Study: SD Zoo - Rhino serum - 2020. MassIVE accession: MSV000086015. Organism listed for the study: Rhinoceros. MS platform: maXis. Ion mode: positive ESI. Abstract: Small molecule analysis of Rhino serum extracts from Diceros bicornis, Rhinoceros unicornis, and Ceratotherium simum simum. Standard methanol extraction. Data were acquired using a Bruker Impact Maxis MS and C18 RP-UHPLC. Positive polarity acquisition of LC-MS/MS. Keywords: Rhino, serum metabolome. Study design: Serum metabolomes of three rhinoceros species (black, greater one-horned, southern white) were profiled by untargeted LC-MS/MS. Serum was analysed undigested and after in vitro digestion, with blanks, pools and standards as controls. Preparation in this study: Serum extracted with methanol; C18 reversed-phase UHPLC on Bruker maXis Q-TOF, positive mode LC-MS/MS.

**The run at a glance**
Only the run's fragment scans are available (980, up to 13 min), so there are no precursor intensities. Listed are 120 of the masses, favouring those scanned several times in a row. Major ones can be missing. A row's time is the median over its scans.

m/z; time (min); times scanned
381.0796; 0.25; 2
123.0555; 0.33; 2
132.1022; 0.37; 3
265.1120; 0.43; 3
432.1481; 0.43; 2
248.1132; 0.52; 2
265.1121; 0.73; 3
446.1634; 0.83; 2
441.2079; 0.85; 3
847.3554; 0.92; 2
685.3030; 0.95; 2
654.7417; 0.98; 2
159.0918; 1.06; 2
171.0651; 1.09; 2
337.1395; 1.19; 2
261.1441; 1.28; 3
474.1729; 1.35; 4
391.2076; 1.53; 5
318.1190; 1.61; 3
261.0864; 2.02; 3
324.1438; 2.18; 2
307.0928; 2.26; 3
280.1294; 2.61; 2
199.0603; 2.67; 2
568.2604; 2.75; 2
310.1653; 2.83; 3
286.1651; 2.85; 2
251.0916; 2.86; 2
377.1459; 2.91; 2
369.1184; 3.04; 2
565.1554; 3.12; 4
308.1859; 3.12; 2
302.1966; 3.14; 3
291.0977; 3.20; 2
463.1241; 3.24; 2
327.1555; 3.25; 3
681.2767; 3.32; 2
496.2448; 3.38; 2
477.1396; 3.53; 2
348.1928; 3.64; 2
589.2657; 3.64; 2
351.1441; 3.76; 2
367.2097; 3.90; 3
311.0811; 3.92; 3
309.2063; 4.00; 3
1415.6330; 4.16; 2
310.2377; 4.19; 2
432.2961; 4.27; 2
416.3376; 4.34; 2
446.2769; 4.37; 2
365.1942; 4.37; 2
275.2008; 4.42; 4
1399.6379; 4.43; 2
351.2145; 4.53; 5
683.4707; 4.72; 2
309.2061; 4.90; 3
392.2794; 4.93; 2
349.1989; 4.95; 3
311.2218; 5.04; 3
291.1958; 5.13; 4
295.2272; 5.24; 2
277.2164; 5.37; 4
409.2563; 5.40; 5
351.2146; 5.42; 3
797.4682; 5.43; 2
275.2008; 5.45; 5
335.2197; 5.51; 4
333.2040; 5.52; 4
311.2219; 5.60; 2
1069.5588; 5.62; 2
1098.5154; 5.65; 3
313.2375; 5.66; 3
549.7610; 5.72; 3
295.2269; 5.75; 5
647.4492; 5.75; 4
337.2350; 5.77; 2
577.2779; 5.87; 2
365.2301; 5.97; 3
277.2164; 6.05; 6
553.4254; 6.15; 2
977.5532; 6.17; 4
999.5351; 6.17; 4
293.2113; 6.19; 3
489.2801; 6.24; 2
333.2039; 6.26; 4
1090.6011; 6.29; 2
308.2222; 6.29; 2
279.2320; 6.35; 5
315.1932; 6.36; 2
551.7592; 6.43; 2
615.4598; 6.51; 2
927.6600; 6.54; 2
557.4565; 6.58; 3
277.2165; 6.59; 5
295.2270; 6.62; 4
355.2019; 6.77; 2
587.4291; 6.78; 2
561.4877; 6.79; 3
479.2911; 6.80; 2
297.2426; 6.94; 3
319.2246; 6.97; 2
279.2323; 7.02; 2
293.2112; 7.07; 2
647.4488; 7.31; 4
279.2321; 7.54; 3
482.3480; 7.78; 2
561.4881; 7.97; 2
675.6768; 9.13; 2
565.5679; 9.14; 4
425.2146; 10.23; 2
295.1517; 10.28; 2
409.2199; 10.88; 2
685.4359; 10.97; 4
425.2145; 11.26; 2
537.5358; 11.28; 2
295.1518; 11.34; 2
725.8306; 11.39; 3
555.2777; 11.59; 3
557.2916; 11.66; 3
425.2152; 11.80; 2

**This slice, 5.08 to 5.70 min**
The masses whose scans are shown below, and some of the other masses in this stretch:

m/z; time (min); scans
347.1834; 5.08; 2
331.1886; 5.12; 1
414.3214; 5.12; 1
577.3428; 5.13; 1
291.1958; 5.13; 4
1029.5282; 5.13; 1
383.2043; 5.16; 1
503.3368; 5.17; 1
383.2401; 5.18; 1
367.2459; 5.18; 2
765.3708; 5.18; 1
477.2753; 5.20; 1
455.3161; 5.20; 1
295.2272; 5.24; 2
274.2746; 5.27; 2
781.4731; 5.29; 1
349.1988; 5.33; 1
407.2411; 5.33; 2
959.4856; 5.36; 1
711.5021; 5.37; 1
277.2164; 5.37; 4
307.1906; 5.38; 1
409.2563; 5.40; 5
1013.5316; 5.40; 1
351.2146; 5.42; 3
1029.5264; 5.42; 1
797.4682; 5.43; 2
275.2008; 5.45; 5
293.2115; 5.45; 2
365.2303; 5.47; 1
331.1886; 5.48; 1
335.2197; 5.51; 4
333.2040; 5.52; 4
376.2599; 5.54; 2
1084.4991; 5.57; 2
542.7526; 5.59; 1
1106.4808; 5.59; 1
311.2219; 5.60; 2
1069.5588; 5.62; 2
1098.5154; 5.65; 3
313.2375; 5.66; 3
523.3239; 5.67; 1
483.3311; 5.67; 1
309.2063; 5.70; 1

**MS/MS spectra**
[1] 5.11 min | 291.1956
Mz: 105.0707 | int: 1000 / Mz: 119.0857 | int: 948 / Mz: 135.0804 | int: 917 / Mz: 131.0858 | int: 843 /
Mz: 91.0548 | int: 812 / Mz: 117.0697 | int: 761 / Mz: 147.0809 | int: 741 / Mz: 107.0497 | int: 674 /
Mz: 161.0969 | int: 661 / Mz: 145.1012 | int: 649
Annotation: The ion is C18H27O3+.
Peak formulas, by exact mass:
91.0548: C7H7+
105.0707: C8H9+
107.0497: C7H7O+
117.0697: C9H9+
119.0857: C9H11+
131.0858: C10H11+
135.0804: C9H11O+
145.1012: C11H13+
147.0809: C10H11O+
161.0969: C11H13O+

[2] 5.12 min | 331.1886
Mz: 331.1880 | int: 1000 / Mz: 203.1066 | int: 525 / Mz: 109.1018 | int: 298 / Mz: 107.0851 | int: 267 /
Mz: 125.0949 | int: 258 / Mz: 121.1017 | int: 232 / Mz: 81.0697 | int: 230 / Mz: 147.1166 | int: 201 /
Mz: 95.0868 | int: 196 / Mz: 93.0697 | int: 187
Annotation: Tentative composition C18H28NaO4+.
Peak formulas, by exact mass:
81.0697: C6H9+
93.0697: C7H9+
95.0868: C7H11+
107.0851: C8H11+
109.1018: C8H13+
121.1017: C9H13+
125.0949: C6H14NaO+
147.1166: C11H15+
203.1066: C13H15O2+
331.1880: C18H28NaO4+ (precursor)

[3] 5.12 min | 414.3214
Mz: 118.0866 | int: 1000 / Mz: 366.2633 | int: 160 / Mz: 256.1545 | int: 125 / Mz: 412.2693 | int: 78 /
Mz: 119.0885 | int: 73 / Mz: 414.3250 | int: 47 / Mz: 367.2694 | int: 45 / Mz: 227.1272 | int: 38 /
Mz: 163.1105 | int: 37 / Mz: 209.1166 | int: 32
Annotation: C23H44NO5+; most likely C23H43NO5 as [M+H]+. No structure assigned.
Candidates for C23H43NO5 [M+H]+, with the chance of each:
18-[[(1S)-1-carboxybutyl]amino]-18-oxooctadecanoic acid, CCCC(NC(=O)CCCCCCCCCCCCCCCCC(=O)O)C(=O)O (0.05)
CC(C)C(NC(=O)CCCCCCCCCCCCCCCCC(=O)O)C(=O)O (in silico) (0.05)
none of these (0.90)
Peak formulas, by exact mass:
118.0866: C5H12NO2+
256.1545: C13H22NO4+
414.3250: C23H44NO5+ (precursor)

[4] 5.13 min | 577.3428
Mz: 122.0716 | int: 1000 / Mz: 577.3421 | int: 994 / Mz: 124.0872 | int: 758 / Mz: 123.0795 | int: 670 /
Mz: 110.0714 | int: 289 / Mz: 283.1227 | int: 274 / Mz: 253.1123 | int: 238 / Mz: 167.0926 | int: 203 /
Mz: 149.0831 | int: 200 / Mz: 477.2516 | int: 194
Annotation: Low-mass fragments fit 149.0831 C7H9N4+, 124.0872 C6H10N3+, 122.0716 C6H8N3+, 110.0714 C5H8N3+. Possible markers: 110.0714 (histidine immonium). No confident formula. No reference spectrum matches.

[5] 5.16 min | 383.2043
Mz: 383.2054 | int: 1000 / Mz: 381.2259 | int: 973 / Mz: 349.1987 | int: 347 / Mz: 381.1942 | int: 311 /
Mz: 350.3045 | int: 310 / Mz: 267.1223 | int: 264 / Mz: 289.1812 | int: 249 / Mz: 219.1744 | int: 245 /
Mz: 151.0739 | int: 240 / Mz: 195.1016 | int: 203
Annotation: No confident formula. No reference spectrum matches.

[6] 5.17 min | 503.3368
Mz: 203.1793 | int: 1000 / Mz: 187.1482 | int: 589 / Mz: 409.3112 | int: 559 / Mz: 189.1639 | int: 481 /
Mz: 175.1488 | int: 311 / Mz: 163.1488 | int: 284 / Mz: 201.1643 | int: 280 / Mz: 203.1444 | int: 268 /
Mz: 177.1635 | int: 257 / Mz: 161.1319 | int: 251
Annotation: Likely Medicagenic acid, CC1(C)CCC2(C(=O)O)CCC3(C)C(=CCC4C5(C)CC(O)C(O)C(C)(C(=O)O)C5CCC43C)C2C1 or a close isomer (C30H46O6, [M+H]+). Likely class: Prenol lipids.
Candidates for C30H46O6 [M+H]+, with the chance of each:
Medicagenic acid, CC1(C)CCC2(C(=O)O)CCC3(C)C(=CCC4C5(C)CC(O)C(O)C(C)(C(=O)O)C5CCC43C)C2C1 (0.34)
none of these (0.66)
Peak formulas, by exact mass:
163.1488: C12H19+
175.1488: C13H19+
177.1635: C13H21+
187.1482: C14H19+
189.1639: C14H21+
201.1643: C15H21+
203.1444: C14H19O+
203.1793: C15H23+
409.3112: C28H41O2+ (loss of C2H6O4)

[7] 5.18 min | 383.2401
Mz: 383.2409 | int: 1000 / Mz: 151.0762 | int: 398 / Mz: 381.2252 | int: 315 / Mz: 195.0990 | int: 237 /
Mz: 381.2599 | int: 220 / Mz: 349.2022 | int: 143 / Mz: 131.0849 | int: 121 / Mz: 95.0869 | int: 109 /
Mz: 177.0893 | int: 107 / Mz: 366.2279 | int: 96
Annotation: Low-mass fragments fit 151.0762 C9H11O2+. No confident formula. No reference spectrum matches.

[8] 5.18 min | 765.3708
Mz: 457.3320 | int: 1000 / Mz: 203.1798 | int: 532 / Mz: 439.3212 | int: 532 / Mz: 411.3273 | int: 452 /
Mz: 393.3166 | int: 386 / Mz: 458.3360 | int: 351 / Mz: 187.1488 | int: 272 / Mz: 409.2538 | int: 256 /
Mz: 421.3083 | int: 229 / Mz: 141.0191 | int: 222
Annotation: Low-mass fragments fit 141.0191 C6H5O4+. No confident formula. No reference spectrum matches.

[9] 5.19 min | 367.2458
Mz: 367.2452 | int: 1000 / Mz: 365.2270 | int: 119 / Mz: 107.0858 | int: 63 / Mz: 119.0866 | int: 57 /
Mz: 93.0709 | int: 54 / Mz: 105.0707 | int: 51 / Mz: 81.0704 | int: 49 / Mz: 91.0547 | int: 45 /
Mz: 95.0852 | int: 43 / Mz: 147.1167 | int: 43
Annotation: Low-mass fragments fit 107.0858 C8H11+, 105.0707 C8H9+, 91.0547 C7H7+, 81.0704 C6H9+. Possible markers: 91.0547 (benzyl or tropylium). No confident formula. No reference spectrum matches.

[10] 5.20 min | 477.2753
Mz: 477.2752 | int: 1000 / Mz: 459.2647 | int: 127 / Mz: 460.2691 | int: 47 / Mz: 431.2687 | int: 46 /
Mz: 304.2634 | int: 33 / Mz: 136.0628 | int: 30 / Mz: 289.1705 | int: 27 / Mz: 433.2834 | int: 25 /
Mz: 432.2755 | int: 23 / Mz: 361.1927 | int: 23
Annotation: Tentative composition C29H37N2O4+.
Peak formulas, by exact mass:
136.0628: C7H8N2O+•
289.1705: C20H21N2+
361.1927: C23H25N2O2+
459.2647: C29H35N2O3+ (loss of H2O)
477.2752: C29H37N2O4+ (precursor)

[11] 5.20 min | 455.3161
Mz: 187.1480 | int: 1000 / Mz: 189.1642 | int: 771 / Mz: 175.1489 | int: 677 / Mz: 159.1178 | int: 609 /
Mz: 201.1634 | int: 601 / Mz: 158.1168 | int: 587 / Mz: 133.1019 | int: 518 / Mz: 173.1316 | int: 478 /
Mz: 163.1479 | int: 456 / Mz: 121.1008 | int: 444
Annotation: The ion is C29H43O4+.
Peak formulas, by exact mass:
121.1008: C9H13+
133.1019: C10H13+
159.1178: C12H15+
163.1479: C12H19+
175.1489: C13H19+
187.1480: C14H19+
189.1642: C14H21+
201.1634: C15H21+

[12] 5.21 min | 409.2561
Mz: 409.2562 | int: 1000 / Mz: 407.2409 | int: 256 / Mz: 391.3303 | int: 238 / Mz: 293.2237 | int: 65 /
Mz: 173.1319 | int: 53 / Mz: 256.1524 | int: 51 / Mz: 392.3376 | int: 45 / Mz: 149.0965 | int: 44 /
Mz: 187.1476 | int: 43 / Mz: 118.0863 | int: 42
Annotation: Low-mass fragments fit 149.0965 C10H13O+, 118.0863 C5H12NO2+. No confident formula. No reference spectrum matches.

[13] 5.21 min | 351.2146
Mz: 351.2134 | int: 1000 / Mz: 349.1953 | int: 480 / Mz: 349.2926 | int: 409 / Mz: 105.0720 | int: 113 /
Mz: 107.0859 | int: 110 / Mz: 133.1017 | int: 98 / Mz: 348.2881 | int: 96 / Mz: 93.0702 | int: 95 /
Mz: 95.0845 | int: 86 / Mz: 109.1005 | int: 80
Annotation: Tentative composition C18H32NaO5+. Another ion of the same compound would help confirm this.

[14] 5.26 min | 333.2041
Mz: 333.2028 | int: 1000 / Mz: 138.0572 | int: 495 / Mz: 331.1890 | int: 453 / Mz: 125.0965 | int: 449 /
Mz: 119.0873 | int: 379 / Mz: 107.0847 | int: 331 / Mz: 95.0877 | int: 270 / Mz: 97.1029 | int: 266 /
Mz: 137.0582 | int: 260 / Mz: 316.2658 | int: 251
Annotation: Tentative composition C18H30NaO4+. This spectrum alone may not be enough to confirm it.

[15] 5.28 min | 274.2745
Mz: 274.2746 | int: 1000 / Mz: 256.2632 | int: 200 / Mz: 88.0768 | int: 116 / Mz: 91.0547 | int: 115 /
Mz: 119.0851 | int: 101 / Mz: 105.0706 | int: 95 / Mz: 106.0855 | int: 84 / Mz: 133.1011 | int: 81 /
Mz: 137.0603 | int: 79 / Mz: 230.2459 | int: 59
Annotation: Tentative composition C16H36NO2+.

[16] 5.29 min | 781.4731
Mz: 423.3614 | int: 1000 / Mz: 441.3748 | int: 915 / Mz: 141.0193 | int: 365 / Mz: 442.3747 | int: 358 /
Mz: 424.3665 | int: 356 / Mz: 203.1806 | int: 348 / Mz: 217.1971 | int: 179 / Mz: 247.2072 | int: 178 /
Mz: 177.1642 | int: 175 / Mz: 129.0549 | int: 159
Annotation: C42H69O13+; most likely C42H68O13 as [M+H]+. No structure assigned. Likely class: Prenol lipids.
Peak formulas, by exact mass:
129.0549: C6H9O3+
141.0193: C6H5O4+
177.1642: C13H21+
203.1806: C15H23+
247.2072: C17H27O+
441.3748: C30H49O2+

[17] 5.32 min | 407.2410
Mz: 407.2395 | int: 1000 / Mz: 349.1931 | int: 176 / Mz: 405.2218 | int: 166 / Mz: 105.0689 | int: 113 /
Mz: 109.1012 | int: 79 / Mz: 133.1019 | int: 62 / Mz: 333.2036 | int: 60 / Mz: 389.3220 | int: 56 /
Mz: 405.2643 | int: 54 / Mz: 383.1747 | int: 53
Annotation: Tentative composition C21H36NaO6+. This scan alone may not settle the call.

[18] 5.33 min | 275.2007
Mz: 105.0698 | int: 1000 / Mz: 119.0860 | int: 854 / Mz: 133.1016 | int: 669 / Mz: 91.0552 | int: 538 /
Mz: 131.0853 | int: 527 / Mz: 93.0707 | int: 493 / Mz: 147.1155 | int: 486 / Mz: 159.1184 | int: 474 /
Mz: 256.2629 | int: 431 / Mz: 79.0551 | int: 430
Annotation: The ion is C18H27O2+. Likely class: Fatty Acyls.
Peak formulas, by exact mass:
79.0551: C6H7+
91.0552: C7H7+
93.0707: C7H9+
105.0698: C8H9+
119.0860: C9H11+
131.0853: C10H11+
133.1016: C10H13+

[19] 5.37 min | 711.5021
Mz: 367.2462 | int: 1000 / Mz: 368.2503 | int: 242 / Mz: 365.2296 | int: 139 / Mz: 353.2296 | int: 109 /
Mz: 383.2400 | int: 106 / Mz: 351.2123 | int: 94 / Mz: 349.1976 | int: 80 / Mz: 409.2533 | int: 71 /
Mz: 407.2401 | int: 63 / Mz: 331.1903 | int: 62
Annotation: No confident formula. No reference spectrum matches.

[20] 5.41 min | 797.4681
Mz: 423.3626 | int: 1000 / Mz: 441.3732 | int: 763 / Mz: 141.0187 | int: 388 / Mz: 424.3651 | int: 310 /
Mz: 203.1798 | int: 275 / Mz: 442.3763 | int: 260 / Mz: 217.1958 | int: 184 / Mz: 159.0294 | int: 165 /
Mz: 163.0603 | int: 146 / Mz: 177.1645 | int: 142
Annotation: [M+H]+ of C42H68O14; a weak lead is Soyasaponin III, CC1(C)CC(O)C2(C)CCC3(C)C(=CCC4C5(C)CCC(OC6OC(C(=O)O)C(O)C(O)C6OC6OC(CO)C(O)C(O)C6O)C(C)(CO)C5CCC43C)C2C1 or something close to it. Likely class: Prenol lipids.
Peak formulas, by exact mass:
141.0187: C6H5O4+
159.0294: C6H7O5+
163.0603: C6H11O5+
177.1645: C13H21+
203.1798: C15H23+
217.1958: C16H25+
423.3626: C30H47O+
441.3732: C30H49O2+

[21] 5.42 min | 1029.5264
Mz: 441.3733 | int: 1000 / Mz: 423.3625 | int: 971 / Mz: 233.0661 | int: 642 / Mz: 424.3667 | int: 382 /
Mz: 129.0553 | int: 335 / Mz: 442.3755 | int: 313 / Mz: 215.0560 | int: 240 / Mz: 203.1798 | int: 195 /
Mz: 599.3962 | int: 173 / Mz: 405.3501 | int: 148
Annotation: [M+H]+ of C51H80O21: 3-(4'O-Malonyl)Rha(1-2)Gal(1-2)GluA-Soyasaponenol B( NMR), CC1OC(OC2C(OC3C(OC4CCC5(C)C(CCC6(C)C5CC=C5C7CC(C)(C)CC(O)C7(C)CCC56C)C4(C)CO)OC(C(=O)O)C(O)C3O)OC(CO)C(O)C2O)C(O)C(O)C1OC(=O)CC(=O)O, or an isomer much like it. Likely class: Prenol lipids.
Candidates for C51H80O21 [M+H]+, with the chance of each:
3-(4'O-Malonyl)Rha(1-2)Gal(1-2)GluA-Soyasaponenol B( NMR), CC1OC(OC2C(OC3C(OC4CCC5(C)C(CCC6(C)C5CC=C5C7CC(C)(C)CC(O)C7(C)CCC56C)C4(C)CO)OC(C(=O)O)C(O)C3O)OC(CO)C(O)C2O)C(O)C(O)C1OC(=O)CC(=O)O (0.13)
Pisumsaponin I, CC1OC(OC2C(OC3C(OC4CCC5(C)C(CCC6(C)C5CC=C5C7CC(C)(C)CC(OC(=O)CC(=O)O)C7(C)CCC56C)C4(C)CO)OC(C(=O)O)C(O)C3O)OC(CO)C(O)C2O)C(O)C(O)C1O (0.04)
none of these (0.83)
Peak formulas, by exact mass:
129.0553: C6H9O3+
203.1798: C15H23+
215.0560: C9H11O6+
233.0661: C9H13O7+
423.3625: C30H47O+
441.3733: C30H49O2+
599.3962: C36H55O7+

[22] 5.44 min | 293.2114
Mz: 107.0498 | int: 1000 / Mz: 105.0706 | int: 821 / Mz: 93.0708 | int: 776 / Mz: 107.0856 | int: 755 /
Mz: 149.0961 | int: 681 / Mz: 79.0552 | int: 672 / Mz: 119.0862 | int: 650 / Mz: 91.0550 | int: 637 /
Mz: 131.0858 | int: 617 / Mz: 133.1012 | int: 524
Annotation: C18H29O3+; most likely C18H28O3 as [M+H]+. No structure assigned.
Peak formulas, by exact mass:
79.0552: C6H7+
91.0550: C7H7+
93.0708: C7H9+
105.0706: C8H9+
107.0498: C7H7O+
107.0856: C8H11+
119.0862: C9H11+
131.0858: C10H11+
133.1012: C10H13+
149.0961: C10H13O+

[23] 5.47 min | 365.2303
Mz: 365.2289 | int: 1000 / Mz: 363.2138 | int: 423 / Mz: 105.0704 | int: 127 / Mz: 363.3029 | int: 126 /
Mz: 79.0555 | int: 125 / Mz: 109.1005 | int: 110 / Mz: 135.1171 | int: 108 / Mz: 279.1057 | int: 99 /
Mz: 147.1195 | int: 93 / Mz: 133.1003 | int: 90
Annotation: Tentative composition C19H34NaO5+.

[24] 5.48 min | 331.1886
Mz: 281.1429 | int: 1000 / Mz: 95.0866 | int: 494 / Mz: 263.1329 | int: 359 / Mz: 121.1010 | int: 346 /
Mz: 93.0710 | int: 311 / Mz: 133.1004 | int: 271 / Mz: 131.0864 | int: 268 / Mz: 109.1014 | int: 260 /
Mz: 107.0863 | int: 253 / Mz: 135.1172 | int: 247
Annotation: Tentative composition C18H28NaO4+. This spectrum alone may not be enough to confirm it.
Peak formulas, by exact mass:
93.0710: C7H9+
95.0866: C7H11+
107.0863: C8H11+
109.1014: C8H13+
121.1010: C9H13+
131.0864: C10H11+
135.1172: C10H15+

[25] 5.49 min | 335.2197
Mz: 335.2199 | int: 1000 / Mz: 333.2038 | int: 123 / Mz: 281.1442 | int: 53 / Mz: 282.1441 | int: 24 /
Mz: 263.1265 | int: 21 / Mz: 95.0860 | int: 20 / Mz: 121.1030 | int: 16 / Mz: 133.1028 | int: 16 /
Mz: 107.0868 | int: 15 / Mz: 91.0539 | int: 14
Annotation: C18H32NaO4+; most likely C18H32O4 as [M+Na]+. No structure assigned.

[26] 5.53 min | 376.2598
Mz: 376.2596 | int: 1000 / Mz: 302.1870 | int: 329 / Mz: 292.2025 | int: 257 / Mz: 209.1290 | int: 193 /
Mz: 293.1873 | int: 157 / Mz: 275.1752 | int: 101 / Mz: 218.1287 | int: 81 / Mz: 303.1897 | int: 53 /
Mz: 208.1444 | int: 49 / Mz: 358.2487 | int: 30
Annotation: Likely CC(C)(C)C(=O)Nc1cc(NC(=O)C(C)(C)C)cc(NC(=O)C(C)(C)C)c1 (C21H33N3O3, [M+H]+). Likely class: Benzene and substituted derivatives.
Candidates for C21H33N3O3 [M+H]+, with the chance of each:
CC(C)(C)C(=O)Nc1cc(NC(=O)C(C)(C)C)cc(NC(=O)C(C)(C)C)c1 (0.71)
none of these (0.29)
Peak formulas, by exact mass:
208.1444: C11H18N3O+
209.1290: C11H17N2O2+
218.1287: C12H16N3O+
292.2025: C16H26N3O2+ (*Nc1cc(NC(=O)C(C)(C)C)cc(NC(=O)C(C)(C)C)c1)
293.1873: C16H25N2O3+ (loss of C5H9N)
302.1870: C17H24N3O2+ (loss of C4H10O)
376.2596: C21H34N3O3+ (precursor)

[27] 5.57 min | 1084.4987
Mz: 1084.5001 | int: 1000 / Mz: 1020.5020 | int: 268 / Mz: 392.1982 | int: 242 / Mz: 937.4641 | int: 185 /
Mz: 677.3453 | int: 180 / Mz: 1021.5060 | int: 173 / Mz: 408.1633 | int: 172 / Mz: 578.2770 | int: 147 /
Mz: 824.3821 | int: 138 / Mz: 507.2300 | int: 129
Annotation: C55H74N9O10S2+; most likely C55H73N9O10S2 as [M+H]+. No structure assigned. Likely class: Carboxylic acids and derivatives.
Candidates for C55H73N9O10S2 [M+H]+, with the chance of each:
CC(C)CC1NC(=O)C(CC[S+](C)[O-])NC(=O)C(C(C)C)NC(=O)C(Cc2c[nH]c3ccccc23)NC(=O)C(Cc2ccccc2)NC(=O)C(Cc2ccccc2)NC(=O)C2CCCN2C(=O)C(CC[S+](C)[O-])NC1=O (0.26)
Cyclolinopeptide F, CCC(C)C1NC(=O)C(CC[S+](C)[O-])NC(=O)C(C(C)C)NC(=O)C(Cc2c[nH]c3ccccc23)NC(=O)C(Cc2ccccc2)NC(=O)C(Cc2ccccc2)NC(=O)C2CCCN2C(=O)C(CC[S+](C)[O-])NC1=O (0.18)
none of these (0.56)
Peak formulas, by exact mass:
1020.5020: C54H70N9O9S+ (loss of CH4OS)
1084.5001: C55H74N9O10S2+ (precursor)

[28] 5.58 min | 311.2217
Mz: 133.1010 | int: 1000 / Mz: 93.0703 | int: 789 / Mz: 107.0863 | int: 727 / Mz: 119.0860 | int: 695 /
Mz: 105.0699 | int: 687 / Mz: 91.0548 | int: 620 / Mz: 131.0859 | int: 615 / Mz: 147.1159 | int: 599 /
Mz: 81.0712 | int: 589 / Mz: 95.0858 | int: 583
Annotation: C18H31O4+; most likely C18H30O4 as [M+H]+. No structure assigned.
Peak formulas, by exact mass:
91.0548: C7H7+
93.0703: C7H9+
95.0858: C7H11+
105.0699: C8H9+
107.0863: C8H11+
119.0860: C9H11+
131.0859: C10H11+
133.1010: C10H13+

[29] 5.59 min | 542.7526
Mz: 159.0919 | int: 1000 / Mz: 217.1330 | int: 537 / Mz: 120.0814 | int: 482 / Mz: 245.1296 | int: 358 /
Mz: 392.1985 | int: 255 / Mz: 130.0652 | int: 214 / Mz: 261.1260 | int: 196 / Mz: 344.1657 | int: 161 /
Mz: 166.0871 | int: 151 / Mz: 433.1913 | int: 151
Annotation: Low-mass fragments fit 166.0871 C9H12NO2+, 159.0919 C10H11N2+, 130.0652 C9H8N+, 120.0814 C8H10N+. Possible markers: 159.0919 (tryptophan immonium), 130.0652 (indole methylene), 120.0814 (phenylalanine immonium). No confident formula. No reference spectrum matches.

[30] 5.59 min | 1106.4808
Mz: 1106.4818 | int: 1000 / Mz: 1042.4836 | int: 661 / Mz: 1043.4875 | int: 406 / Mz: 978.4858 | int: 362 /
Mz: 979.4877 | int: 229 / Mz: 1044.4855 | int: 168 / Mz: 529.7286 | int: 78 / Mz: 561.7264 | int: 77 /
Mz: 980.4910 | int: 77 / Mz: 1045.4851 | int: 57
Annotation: Appears at about the same time as scan 27, and the two masses fit one molecule, C55H73N9O10S2, as [M+H]+ there and [M+Na]+ here. So this ion is probably C55H73N9NaO10S2+.
Candidates for C55H73N9O10S2 [M+Na]+, with the chance of each:
CC(C)CC1NC(=O)C(CC[S+](C)[O-])NC(=O)C(C(C)C)NC(=O)C(Cc2c[nH]c3ccccc23)NC(=O)C(Cc2ccccc2)NC(=O)C(Cc2ccccc2)NC(=O)C2CCCN2C(=O)C(CC[S+](C)[O-])NC1=O (0.15)
none of these (0.85)
Peak formulas, by exact mass:
1044.4855: C54H71N9NaO7S2+ (loss of CH2O3)
1045.4851: C54H70N8NaO10S+ (loss of CH3NS)
1106.4818: C55H73N9NaO10S2+ (precursor)

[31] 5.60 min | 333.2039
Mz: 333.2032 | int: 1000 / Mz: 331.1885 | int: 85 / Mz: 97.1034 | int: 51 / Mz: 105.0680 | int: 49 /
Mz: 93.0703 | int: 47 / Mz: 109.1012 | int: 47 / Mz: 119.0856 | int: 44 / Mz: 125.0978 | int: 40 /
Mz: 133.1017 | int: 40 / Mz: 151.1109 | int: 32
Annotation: Appears at about the same time as scan 28, and the two masses fit one molecule, C18H30O4, as [M+H]+ there and [M+Na]+ here. That would make the ion C18H30NaO4+.
Peak formulas, by exact mass:
93.0703: C7H9+
109.1012: C8H13+
119.0856: C9H11+
133.1017: C10H13+
333.2032: C18H30NaO4+ (precursor)

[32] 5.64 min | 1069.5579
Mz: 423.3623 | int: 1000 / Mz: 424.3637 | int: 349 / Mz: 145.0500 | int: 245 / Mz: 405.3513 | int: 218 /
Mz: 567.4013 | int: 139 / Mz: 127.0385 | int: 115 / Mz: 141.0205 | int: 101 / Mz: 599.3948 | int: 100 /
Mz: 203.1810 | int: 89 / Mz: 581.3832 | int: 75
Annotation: Likely Soyasaponin bg, CC1=C(O)C(=O)CC(OC2CC(C)(C)CC3C4=CCC5C6(C)CCC(OC7OC(C(=O)O)C(O)C(O)C7OC7OC(CO)C(O)C(O)C7OC7OC(C)C(O)C(O)C7O)C(C)(CO)C6CCC5(C)C4(C)CCC23C)O1 or a close isomer (C54H84O21, [M+H]+).
Peak formulas, by exact mass:
127.0385: C6H7O3+
145.0500: C6H9O4+
203.1810: C15H23+
423.3623: C30H47O+
599.3948: C36H55O7+

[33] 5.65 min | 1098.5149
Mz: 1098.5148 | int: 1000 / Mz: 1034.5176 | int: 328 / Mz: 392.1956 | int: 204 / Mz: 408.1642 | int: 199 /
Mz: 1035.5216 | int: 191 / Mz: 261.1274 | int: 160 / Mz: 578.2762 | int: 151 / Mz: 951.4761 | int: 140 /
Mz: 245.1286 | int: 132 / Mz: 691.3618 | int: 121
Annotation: [M+H]+ of C56H75N9O10S2; a weak lead is CCC(C)C1NC(=O)C(Cc2c[nH]c3ccccc23)NC(=O)C(Cc2ccccc2)NC(=O)C(Cc2ccccc2)NC(=O)C2CCCN2C(=O)C(CC[S+](C)[O-])NC(=O)C(CC(C)C)NC(=O)C(CC[S+](C)[O-])NC1=O or something close to it. Likely class: Carboxylic acids and derivatives.
Candidates for C56H75N9O10S2 [M+H]+, with the chance of each:
CCC(C)C1NC(=O)C(Cc2c[nH]c3ccccc23)NC(=O)C(Cc2ccccc2)NC(=O)C(Cc2ccccc2)NC(=O)C2CCCN2C(=O)C(CC[S+](C)[O-])NC(=O)C(CC(C)C)NC(=O)C(CC[S+](C)[O-])NC1=O (0.41)
Cyclolinopeptide G, CCC(C)C1NC(=O)C(Cc2c[nH]c3ccccc23)NC(=O)C(Cc2ccccc2)NC(=O)C(Cc2ccccc2)NC(=O)C2CCCN2C(=O)C(CC[S+](C)[O-])NC(=O)C(C(C)CC)NC(=O)C(CC[S+](C)[O-])NC1=O (0.21)
none of these (0.38)
Peak formulas, by exact mass:
245.1286: C14H17N2O2+
1034.5176: C55H72N9O9S+ (loss of CH4OS)
1098.5148: C56H76N9O10S2+ (precursor)

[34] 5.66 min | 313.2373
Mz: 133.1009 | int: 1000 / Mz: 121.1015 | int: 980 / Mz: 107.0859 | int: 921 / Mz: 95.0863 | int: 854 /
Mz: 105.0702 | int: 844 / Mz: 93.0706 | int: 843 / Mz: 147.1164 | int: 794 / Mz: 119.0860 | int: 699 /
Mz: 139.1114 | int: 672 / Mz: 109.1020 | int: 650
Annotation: The ion is C18H33O4+.
Peak formulas, by exact mass:
93.0706: C7H9+
95.0863: C7H11+
105.0702: C8H9+
107.0859: C8H11+
109.1020: C8H13+
119.0860: C9H11+
121.1015: C9H13+
133.1009: C10H13+
139.1114: C9H15O+
147.1164: C11H15+

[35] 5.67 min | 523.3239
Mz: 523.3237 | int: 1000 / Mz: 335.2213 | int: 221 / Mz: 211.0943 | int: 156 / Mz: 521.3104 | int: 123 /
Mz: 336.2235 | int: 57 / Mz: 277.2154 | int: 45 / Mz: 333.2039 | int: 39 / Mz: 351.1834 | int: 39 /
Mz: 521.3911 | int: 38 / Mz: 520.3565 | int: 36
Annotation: C27H48NaO8+; most likely C27H48O8 as [M+Na]+. No structure assigned. This scan alone may not settle the call.
Peak formulas, by exact mass:
211.0943: C9H16NaO4+
277.2154: C16H30NaO2+
333.2039: C18H30NaO4+
335.2213: C18H32NaO4+
523.3237: C27H48NaO8+ (precursor)

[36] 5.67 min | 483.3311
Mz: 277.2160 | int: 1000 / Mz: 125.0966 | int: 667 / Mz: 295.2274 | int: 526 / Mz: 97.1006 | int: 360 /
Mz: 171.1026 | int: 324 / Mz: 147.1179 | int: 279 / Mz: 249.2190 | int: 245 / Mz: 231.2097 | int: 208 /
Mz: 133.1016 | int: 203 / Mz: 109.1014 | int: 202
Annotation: Tentative composition C27H47O7+. This spectrum alone may not be enough to confirm it.
Peak formulas, by exact mass:
97.1006: C7H13+
109.1014: C8H13+
125.0966: C8H13O+
133.1016: C10H13+
147.1179: C11H15+
171.1026: C9H15O3+
295.2274: C18H31O3+

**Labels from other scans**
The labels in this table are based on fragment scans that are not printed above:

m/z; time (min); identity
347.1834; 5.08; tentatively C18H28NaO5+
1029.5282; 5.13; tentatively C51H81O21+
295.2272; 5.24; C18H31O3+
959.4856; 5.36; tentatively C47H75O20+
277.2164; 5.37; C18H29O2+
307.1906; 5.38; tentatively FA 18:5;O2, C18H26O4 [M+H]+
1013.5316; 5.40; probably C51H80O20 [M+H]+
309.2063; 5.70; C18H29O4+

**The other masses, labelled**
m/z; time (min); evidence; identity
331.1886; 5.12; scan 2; tentatively C18H28NaO4+
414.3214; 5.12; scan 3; probably C23H43NO5 [M+H]+
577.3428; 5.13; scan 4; unknown
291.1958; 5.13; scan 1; C18H27O3+
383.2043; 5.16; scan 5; unknown
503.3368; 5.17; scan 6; likely Medicagenic acid or an isomer, C30H46O6 [M+H]+
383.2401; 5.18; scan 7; unknown
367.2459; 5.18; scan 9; unknown
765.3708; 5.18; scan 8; unknown
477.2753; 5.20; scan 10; tentatively C29H37N2O4+
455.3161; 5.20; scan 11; C29H43O4+
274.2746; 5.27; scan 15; tentatively C16H36NO2+
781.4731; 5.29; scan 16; probably C42H68O13 [M+H]+
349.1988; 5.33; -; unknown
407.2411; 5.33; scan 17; tentatively C21H36NaO6+
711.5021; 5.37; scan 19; unknown
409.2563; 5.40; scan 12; unknown
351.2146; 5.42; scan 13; tentatively C18H32NaO5+
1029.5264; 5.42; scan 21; 3-(4'O-Malonyl)Rha(1-2)Gal(1-2)GluA-Soyasaponenol B( NMR) or an isomer, C51H80O21 [M+H]+
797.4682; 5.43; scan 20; tentatively Soyasaponin III or an isomer, C42H68O14 [M+H]+
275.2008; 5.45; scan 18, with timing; probably [M+H-H2O]+ of the molecule that gives 293.2115 (C18H28O3)
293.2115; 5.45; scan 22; probably C18H28O3 [M+H]+
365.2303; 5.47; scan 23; tentatively C19H34NaO5+
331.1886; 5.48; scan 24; tentatively C18H28NaO4+
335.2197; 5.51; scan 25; probably C18H32O4 [M+Na]+
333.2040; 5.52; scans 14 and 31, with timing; probably [M+Na]+ of the molecule that gives 311.2219 (C18H30O4)
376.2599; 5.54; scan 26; likely CC(C)(C)C(=O)Nc1cc(NC(=O)C(C)(C)C)cc(NC(=O)C(C)(C)C)c1, C21H33N3O3 [M+H]+, usually a lab contaminant
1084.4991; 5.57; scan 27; probably C55H73N9O10S2 [M+H]+
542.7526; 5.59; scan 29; unknown
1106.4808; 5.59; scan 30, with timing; probably [M+Na]+ of the molecule that gives 1084.4991 (C55H73N9O10S2)
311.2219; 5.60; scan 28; probably C18H30O4 [M+H]+
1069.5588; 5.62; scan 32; likely Soyasaponin bg or an isomer, C54H84O21 [M+H]+
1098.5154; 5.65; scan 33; tentatively CCC(C)C1NC(=O)C(Cc2c[nH]c3ccccc23)NC(=O)C(Cc2ccccc2)NC(=O)C(Cc2ccccc2)NC(=O)C2CCCN2C(=O)C(CC[S+](C)[O-])NC(=O)C(CC(C)C)NC(=O)C(CC[S+](C)[O-])NC1=O or an isomer, C56H75N9O10S2 [M+H]+
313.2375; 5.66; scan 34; C18H33O4+
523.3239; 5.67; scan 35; probably C27H48O8 [M+Na]+
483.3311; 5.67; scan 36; tentatively C27H47O7+

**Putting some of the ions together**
- At 5.45 min, 2 masses probably come from one molecule, C18H28O3: 293.2115 [M+H]+ and 275.2008 [M+H-H2O]+.
- At 5.57 min, 2 masses probably come from one molecule, C55H73N9O10S2: 1084.4991 [M+H]+ and 1106.4808 [M+Na]+.
- At 5.60 min, 2 masses probably come from one molecule, C18H30O4: 311.2219 [M+H]+ and 333.2040 [M+Na]+.